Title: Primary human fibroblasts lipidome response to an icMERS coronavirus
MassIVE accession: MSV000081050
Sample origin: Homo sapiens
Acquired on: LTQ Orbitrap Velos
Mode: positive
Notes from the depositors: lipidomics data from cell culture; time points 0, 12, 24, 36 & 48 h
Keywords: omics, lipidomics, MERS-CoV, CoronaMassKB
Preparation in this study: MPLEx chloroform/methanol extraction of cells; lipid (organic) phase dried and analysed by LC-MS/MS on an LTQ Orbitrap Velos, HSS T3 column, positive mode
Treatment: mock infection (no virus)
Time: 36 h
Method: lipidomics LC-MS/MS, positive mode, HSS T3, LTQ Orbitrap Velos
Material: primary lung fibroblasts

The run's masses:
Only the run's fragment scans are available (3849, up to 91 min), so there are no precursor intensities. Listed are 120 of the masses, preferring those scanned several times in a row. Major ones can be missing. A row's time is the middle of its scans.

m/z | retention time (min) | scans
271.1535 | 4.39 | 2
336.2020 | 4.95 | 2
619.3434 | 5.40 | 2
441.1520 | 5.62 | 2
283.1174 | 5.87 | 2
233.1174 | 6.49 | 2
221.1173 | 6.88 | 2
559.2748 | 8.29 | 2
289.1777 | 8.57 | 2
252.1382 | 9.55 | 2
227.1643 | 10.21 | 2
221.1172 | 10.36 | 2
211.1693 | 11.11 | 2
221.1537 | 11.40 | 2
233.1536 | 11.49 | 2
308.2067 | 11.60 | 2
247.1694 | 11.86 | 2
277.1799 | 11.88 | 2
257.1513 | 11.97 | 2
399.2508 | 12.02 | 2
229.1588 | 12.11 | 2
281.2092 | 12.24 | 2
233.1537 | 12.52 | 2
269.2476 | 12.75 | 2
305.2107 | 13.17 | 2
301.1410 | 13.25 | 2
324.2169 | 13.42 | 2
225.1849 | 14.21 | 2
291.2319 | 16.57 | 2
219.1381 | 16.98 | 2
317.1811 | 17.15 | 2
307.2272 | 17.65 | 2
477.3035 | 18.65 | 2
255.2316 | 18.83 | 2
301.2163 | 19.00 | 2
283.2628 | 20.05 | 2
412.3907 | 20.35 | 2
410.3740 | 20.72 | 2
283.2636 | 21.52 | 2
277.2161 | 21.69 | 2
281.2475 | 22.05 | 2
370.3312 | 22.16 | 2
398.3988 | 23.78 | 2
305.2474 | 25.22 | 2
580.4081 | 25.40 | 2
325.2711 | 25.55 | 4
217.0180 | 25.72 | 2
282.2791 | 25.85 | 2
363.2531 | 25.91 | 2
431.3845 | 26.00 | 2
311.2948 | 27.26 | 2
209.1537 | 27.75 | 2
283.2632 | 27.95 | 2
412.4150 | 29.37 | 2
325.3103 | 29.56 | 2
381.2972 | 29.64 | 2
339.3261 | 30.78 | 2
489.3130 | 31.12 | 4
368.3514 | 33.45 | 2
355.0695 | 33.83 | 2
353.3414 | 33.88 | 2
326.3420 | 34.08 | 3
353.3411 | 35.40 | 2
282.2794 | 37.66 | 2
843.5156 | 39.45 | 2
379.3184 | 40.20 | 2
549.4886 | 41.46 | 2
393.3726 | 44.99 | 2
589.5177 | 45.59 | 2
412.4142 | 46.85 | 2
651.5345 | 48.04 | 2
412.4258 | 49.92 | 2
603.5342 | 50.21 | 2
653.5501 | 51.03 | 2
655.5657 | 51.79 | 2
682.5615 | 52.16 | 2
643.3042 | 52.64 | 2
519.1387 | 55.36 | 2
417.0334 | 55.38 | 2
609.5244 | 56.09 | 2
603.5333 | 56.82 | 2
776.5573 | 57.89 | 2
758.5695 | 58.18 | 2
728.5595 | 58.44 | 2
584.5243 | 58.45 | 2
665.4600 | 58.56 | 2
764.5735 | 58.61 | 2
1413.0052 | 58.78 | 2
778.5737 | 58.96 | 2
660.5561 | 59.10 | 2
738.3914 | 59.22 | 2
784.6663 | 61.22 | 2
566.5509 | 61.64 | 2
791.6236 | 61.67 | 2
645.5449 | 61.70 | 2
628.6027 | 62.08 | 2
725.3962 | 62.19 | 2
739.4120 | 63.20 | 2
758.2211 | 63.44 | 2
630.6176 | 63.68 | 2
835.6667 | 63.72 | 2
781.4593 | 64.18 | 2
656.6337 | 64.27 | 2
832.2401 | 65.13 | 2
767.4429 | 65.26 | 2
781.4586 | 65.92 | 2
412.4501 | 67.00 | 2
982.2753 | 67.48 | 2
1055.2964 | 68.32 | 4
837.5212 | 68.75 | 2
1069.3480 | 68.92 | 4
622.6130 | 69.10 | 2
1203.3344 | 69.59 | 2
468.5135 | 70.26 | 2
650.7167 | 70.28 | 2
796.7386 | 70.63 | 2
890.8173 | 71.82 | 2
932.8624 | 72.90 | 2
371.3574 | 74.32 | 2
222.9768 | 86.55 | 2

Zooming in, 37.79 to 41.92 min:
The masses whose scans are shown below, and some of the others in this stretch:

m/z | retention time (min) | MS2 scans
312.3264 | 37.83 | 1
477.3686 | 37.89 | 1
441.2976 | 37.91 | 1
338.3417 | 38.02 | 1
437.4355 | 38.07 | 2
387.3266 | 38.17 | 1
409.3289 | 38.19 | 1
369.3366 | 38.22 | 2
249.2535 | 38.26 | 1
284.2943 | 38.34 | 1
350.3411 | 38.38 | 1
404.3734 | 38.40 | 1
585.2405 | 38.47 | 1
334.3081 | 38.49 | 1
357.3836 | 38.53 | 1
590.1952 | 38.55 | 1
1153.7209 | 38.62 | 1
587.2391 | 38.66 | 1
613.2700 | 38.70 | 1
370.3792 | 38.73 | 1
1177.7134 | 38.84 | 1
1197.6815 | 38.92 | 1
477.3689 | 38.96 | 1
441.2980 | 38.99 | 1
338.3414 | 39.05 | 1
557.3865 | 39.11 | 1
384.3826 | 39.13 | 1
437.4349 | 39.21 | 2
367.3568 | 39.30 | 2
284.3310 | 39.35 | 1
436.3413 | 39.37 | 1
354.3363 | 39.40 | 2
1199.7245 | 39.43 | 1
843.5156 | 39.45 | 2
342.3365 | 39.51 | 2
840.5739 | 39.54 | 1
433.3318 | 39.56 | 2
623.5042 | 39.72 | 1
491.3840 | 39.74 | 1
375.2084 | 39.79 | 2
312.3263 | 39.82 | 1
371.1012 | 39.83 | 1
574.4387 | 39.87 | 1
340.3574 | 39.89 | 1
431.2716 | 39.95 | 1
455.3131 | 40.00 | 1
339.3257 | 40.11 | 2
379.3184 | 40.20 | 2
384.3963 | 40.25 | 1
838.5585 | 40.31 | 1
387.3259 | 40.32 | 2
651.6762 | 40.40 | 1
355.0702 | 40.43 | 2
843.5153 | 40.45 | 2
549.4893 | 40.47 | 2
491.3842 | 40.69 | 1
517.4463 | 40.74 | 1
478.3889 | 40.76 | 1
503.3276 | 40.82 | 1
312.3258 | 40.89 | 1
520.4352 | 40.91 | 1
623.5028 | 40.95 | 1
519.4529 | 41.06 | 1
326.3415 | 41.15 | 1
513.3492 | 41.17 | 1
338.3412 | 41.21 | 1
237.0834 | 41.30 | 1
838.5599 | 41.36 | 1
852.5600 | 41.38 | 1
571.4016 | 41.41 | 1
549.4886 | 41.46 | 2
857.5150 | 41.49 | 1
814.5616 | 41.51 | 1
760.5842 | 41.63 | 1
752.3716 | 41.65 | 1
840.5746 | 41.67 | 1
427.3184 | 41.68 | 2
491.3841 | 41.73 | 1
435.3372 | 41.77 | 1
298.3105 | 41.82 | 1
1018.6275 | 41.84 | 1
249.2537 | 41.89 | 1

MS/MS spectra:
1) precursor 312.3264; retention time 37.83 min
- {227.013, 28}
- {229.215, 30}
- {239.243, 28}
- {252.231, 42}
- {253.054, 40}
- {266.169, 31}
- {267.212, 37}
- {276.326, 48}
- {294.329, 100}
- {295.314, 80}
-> Ion formula probably C20H42NO+. A better scan would help confirm this. Some main peaks are unassigned, so the spectrum may be mixed.

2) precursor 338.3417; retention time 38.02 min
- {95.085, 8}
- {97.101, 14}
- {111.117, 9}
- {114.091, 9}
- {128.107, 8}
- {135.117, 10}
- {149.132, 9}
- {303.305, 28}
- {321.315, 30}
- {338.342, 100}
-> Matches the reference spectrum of FA 22:1 amide: C22H43NO, ion [M+H]+. The chain is known only by its carbons and double bonds.
Peaks: 338.342: C22H44NO+ precursor; 321.315: C22H41O+; 303.305: C22H39+; 149.132: C11H17+; 135.117: C10H15+; 128.107: C7H14NO+; 114.091: C6H12NO+; 111.117: C8H15+; 97.101: C7H13+

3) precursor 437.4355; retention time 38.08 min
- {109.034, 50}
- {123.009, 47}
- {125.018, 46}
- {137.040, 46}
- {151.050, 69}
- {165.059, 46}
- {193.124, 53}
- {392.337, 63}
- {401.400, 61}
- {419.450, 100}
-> The ion is C29H57O2+. A better scan would help confirm this. Some main peaks are unassigned, so the spectrum may be mixed.

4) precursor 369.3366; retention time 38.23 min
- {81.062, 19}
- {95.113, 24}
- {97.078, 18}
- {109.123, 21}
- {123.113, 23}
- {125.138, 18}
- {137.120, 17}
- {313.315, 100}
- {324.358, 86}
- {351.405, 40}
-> The ion is C23H45O3+. A better scan would help confirm this. Some main peaks are unassigned, so the spectrum may be mixed.

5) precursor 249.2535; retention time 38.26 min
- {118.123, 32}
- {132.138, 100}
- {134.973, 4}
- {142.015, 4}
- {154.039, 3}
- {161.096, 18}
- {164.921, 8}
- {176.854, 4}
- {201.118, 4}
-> Fragments with one fitting formula: 132.138 C7H18NO+, 118.123 C6H16NO+. No confident formula. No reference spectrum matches.

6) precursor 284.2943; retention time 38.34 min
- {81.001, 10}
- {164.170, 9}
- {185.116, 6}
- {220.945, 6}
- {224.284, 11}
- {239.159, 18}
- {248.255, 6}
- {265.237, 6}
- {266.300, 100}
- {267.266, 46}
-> Ion formula probably C18H38NO+. Some main peaks are unassigned, so the spectrum may be mixed.

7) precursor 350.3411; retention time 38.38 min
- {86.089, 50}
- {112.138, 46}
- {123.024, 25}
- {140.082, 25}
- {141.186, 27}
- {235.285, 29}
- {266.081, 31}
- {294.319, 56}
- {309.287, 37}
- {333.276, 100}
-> Ion formula probably C23H44NO+. A better scan would help confirm this. Some main peaks are unassigned, so the spectrum may be mixed.

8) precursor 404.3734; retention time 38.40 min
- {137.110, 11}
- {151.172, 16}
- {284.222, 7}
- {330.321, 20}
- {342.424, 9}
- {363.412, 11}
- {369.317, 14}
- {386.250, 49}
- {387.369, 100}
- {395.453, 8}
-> Ion formula probably C23H50NO4+. Some main peaks are unassigned, so the spectrum may be mixed.

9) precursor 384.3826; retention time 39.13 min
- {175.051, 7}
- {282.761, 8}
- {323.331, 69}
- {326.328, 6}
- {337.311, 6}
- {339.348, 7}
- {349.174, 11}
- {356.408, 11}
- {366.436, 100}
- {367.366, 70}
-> Ion formula probably C24H50NO2+. Some main peaks are unassigned, so the spectrum may be mixed.

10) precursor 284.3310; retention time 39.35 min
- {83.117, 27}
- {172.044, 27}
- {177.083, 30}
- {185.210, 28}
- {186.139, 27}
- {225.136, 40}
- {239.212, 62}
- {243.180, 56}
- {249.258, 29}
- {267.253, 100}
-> Ion formula probably C19H42N+.

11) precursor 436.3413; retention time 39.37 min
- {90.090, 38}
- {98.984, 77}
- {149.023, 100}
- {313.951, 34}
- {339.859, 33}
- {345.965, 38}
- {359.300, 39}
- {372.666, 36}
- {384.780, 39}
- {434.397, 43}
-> Ion formula probably C26H46NO4+.

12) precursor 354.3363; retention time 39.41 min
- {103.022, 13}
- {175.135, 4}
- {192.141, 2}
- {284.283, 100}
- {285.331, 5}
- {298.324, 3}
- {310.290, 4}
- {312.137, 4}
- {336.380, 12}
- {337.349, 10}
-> Ion formula probably C22H44NO2+. Some main peaks are unassigned, so the spectrum may be mixed.

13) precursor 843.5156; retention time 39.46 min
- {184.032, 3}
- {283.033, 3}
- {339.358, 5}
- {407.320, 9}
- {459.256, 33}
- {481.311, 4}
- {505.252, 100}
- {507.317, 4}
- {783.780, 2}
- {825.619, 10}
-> Ion formula probably C46H77NaO10P+.
Peaks: 505.252: C22H43NaO9P+

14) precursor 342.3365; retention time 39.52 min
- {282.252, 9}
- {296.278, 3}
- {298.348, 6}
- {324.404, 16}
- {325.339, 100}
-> Ion formula probably C21H44NO2+. A better scan would help confirm this. Some main peaks are unassigned, so the spectrum may be mixed.

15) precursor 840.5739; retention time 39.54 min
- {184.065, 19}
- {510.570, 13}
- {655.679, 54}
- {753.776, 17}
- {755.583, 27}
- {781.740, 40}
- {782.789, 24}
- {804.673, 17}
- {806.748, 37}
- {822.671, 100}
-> Ion formula probably C46H83NO10P+. A better scan would help confirm this. Some main peaks are unassigned, so the spectrum may be mixed.

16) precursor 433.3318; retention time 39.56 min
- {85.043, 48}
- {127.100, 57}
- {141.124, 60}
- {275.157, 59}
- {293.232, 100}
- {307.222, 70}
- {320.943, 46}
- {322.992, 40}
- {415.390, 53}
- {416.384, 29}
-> Ion formula probably C27H45O4+. A better scan would help confirm this. Some main peaks are unassigned, so the spectrum may be mixed.

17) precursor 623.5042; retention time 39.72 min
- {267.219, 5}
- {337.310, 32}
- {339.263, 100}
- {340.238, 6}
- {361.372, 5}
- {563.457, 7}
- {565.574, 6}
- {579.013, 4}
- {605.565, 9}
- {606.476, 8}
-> Ion formula probably C41H67O4+. A better scan would help confirm this. Some main peaks are unassigned, so the spectrum may be mixed.

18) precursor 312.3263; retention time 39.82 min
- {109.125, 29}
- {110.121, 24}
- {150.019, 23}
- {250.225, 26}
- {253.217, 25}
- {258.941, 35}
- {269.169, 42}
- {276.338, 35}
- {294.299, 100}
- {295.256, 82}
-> The ion is C20H42NO+. A better scan would help confirm this. Some main peaks are unassigned, so the spectrum may be mixed.

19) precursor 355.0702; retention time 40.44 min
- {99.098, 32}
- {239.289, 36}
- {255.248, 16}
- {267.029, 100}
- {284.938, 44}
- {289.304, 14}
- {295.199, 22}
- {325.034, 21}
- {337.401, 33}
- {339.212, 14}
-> Likely siloxane background ion. A better scan would help confirm this. Confidence 0.93.

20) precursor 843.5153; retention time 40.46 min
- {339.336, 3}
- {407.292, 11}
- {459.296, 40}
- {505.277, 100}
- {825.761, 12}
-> Ion formula probably C46H77NaO10P+. A better scan would help confirm this.

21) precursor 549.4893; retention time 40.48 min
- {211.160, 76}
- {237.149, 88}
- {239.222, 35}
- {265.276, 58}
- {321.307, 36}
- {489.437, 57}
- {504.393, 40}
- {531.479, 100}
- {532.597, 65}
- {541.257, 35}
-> The ion is C35H65O4+. A better scan would help confirm this. Some main peaks are unassigned, so the spectrum may be mixed.

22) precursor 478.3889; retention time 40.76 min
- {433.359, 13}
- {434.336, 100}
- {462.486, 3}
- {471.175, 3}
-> Ion formula probably C29H52NO4+.

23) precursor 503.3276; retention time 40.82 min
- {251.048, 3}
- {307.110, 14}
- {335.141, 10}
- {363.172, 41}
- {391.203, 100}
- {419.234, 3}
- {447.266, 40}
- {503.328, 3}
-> Ion C30H48O4P+, likely [M+H]+ of C30H47O4P; structure open. Confidence 0.94. Likely class: Organic phosphoric acids and derivatives.
Ranked candidates for C30H47O4P [M+H]+: bis(2,4-ditert-butylphenyl) ethyl phosphate, CCOP(=O)(Oc1ccc(C(C)(C)C)cc1C(C)(C)C)Oc1ccc(C(C)(C)C)cc1C(C)(C)C (51%); something else (49%)
Peaks: 503.328: C30H48O4P+ precursor; 447.266: C26H40O4P+; 391.203: C22H32O4P+; 363.172: C20H28O4P+; 335.141: C18H24O4P+; 307.110: C16H20O4P+

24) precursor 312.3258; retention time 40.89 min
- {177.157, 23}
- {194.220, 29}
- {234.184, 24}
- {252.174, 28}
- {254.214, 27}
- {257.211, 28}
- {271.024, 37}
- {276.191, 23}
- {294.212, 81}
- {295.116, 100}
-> Ion formula probably C20H42NO+. Some main peaks are unassigned, so the spectrum may be mixed.

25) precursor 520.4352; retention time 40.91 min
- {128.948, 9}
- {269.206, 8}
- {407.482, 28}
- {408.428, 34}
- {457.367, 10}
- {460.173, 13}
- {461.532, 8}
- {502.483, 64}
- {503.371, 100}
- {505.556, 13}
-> Ion formula probably C32H58NO4+. A better scan would help confirm this. Some main peaks are unassigned, so the spectrum may be mixed.

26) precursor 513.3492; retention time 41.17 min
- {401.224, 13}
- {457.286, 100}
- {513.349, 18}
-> Ion formula probably C32H50O3P+. Confidence 0.72.
Ranked candidates for C32H49O3P [M+H]+: CC(C)COp1oc2c(C(C)(C)C)cc(C(C)(C)C)cc2c2cc(C(C)(C)C)cc(C(C)(C)C)c2o1 (12%); CCCCOp1oc2c(C(C)(C)C)cc(C(C)(C)C)cc2c2cc(C(C)(C)C)cc(C(C)(C)C)c2o1 (in silico) (8%); CC(C)COp1oc2c(CC(C)C)cc(CC(C)C)cc2c2cc(CC(C)C)cc(CC(C)C)c2o1 (4%); something else (76%)
Peaks: 513.349: C32H50O3P+ precursor; 457.286: C28H42O3P+; 401.224: C24H34O3P+

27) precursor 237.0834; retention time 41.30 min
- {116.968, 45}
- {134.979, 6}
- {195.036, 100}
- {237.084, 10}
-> Likely inorganic or metal-containing ion. Confidence 0.93.

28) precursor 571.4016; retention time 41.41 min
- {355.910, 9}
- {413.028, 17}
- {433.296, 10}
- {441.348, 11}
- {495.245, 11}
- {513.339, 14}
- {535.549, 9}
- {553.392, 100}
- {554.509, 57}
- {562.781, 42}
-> Ion formula probably C35H56ClN2O2+.

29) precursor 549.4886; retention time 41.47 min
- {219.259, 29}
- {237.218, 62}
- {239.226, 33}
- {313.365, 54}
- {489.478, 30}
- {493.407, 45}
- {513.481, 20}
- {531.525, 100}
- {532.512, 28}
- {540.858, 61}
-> The ion is C35H65O4+. A better scan would help confirm this. Some main peaks are unassigned, so the spectrum may be mixed.

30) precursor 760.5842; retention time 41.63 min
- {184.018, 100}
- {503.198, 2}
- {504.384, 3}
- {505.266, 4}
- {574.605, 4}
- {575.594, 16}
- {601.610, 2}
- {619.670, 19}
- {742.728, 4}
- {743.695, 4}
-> Ion formula probably C42H83NO8P+. A better scan would help confirm this.

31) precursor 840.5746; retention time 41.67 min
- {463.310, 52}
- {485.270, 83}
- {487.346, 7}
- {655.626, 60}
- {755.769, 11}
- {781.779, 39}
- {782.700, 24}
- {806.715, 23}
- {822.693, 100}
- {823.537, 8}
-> Ion formula probably C46H83NO10P+. A better scan would help confirm this.

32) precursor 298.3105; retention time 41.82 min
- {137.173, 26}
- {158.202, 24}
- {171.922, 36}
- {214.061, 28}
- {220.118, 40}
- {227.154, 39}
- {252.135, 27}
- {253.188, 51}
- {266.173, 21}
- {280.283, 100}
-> Ion formula probably C19H40NO+. Some main peaks are unassigned, so the spectrum may be mixed.

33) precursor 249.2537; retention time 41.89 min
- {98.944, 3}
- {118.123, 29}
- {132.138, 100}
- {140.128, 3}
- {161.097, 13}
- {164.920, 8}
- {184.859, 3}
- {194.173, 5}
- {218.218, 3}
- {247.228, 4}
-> Fragments with one fitting formula: 132.138 C7H18NO+, 118.123 C6H16NO+. No confident formula. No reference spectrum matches.

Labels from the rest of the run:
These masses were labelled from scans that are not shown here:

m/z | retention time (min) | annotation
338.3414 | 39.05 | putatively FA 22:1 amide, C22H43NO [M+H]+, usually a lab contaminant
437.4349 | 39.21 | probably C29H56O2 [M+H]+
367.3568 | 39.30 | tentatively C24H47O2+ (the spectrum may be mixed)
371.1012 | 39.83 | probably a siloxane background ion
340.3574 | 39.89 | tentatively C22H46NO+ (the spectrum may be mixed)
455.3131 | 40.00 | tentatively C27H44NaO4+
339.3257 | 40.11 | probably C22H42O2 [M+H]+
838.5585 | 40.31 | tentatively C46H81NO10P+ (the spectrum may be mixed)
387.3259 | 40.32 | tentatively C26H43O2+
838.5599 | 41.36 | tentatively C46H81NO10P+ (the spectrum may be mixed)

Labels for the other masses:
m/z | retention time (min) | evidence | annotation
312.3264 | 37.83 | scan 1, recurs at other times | tentatively C20H42NO+ (the spectrum may be mixed) (perhaps background, or a peak's tail)
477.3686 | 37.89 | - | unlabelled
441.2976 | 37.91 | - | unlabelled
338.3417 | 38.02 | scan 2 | putatively FA 22:1 amide, C22H43NO [M+H]+, usually a lab contaminant
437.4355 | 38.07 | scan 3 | probably C29H57O2+ (the spectrum may be mixed)
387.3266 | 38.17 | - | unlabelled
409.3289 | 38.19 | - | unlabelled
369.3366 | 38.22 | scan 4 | probably C23H45O3+ (the spectrum may be mixed)
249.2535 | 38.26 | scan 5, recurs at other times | unlabelled (perhaps background, or a peak's tail)
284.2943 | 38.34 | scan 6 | tentatively C18H38NO+ (the spectrum may be mixed)
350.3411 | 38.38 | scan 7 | tentatively C23H44NO+ (the spectrum may be mixed)
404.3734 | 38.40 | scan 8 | tentatively C23H50NO4+ (the spectrum may be mixed)
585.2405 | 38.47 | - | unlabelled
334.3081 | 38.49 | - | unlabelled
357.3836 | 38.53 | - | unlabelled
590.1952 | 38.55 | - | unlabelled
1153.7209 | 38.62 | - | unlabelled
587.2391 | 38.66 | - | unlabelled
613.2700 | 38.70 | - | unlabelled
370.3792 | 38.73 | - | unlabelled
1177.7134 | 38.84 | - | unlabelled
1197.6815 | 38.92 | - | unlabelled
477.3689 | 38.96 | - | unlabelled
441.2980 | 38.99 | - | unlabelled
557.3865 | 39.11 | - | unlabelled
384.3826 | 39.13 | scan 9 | tentatively C24H50NO2+ (the spectrum may be mixed)
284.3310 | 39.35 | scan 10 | tentatively C19H42N+
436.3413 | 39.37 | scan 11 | tentatively C26H46NO4+
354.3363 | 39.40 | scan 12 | tentatively C22H44NO2+ (the spectrum may be mixed)
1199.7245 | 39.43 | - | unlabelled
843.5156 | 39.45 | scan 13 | tentatively C46H77NaO10P+
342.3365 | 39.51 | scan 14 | tentatively C21H44NO2+ (the spectrum may be mixed)
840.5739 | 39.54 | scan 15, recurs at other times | tentatively C46H83NO10P+ (the spectrum may be mixed) (perhaps background, or a peak's tail)
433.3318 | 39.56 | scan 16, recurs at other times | tentatively C27H45O4+ (the spectrum may be mixed) (perhaps background, or a peak's tail)
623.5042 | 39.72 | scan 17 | tentatively C41H67O4+ (the spectrum may be mixed)
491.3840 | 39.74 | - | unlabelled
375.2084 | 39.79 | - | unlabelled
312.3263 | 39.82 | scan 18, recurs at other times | probably C20H42NO+ (the spectrum may be mixed) (perhaps background, or a peak's tail)
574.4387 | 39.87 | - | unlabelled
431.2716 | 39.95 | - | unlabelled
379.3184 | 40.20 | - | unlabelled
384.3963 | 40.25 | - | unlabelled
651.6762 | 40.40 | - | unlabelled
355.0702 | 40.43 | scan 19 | probably a siloxane background ion
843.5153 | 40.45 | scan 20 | tentatively C46H77NaO10P+
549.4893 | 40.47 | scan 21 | probably C35H65O4+ (the spectrum may be mixed)
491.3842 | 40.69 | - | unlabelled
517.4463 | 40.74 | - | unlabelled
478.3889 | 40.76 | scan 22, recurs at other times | tentatively C29H52NO4+ (perhaps background, or a peak's tail)
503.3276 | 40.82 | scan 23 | probably C30H47O4P [M+H]+
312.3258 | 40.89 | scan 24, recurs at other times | tentatively C20H42NO+ (the spectrum may be mixed) (perhaps background, or a peak's tail)
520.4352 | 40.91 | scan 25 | tentatively C32H58NO4+ (the spectrum may be mixed)
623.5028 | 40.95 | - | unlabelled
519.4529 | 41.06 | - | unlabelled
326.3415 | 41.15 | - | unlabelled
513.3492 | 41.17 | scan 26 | tentatively C32H50O3P+
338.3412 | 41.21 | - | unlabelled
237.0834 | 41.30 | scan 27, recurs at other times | probably an inorganic or metal-containing ion (perhaps background, or a peak's tail)
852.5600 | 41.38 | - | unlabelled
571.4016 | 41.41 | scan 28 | tentatively C35H56ClN2O2+
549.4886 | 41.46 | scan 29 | probably C35H65O4+ (the spectrum may be mixed)
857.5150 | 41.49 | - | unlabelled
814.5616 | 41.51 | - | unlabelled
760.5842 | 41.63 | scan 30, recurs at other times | tentatively C42H83NO8P+ (perhaps background, or a peak's tail)
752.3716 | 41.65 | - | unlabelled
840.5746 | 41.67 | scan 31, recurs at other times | tentatively C46H83NO10P+ (perhaps background, or a peak's tail)
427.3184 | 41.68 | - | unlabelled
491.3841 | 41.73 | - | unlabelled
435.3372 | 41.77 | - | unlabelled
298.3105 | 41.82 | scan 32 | tentatively C19H40NO+ (the spectrum may be mixed)
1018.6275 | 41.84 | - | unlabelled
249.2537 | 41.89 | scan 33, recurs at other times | unlabelled (perhaps background, or a peak's tail)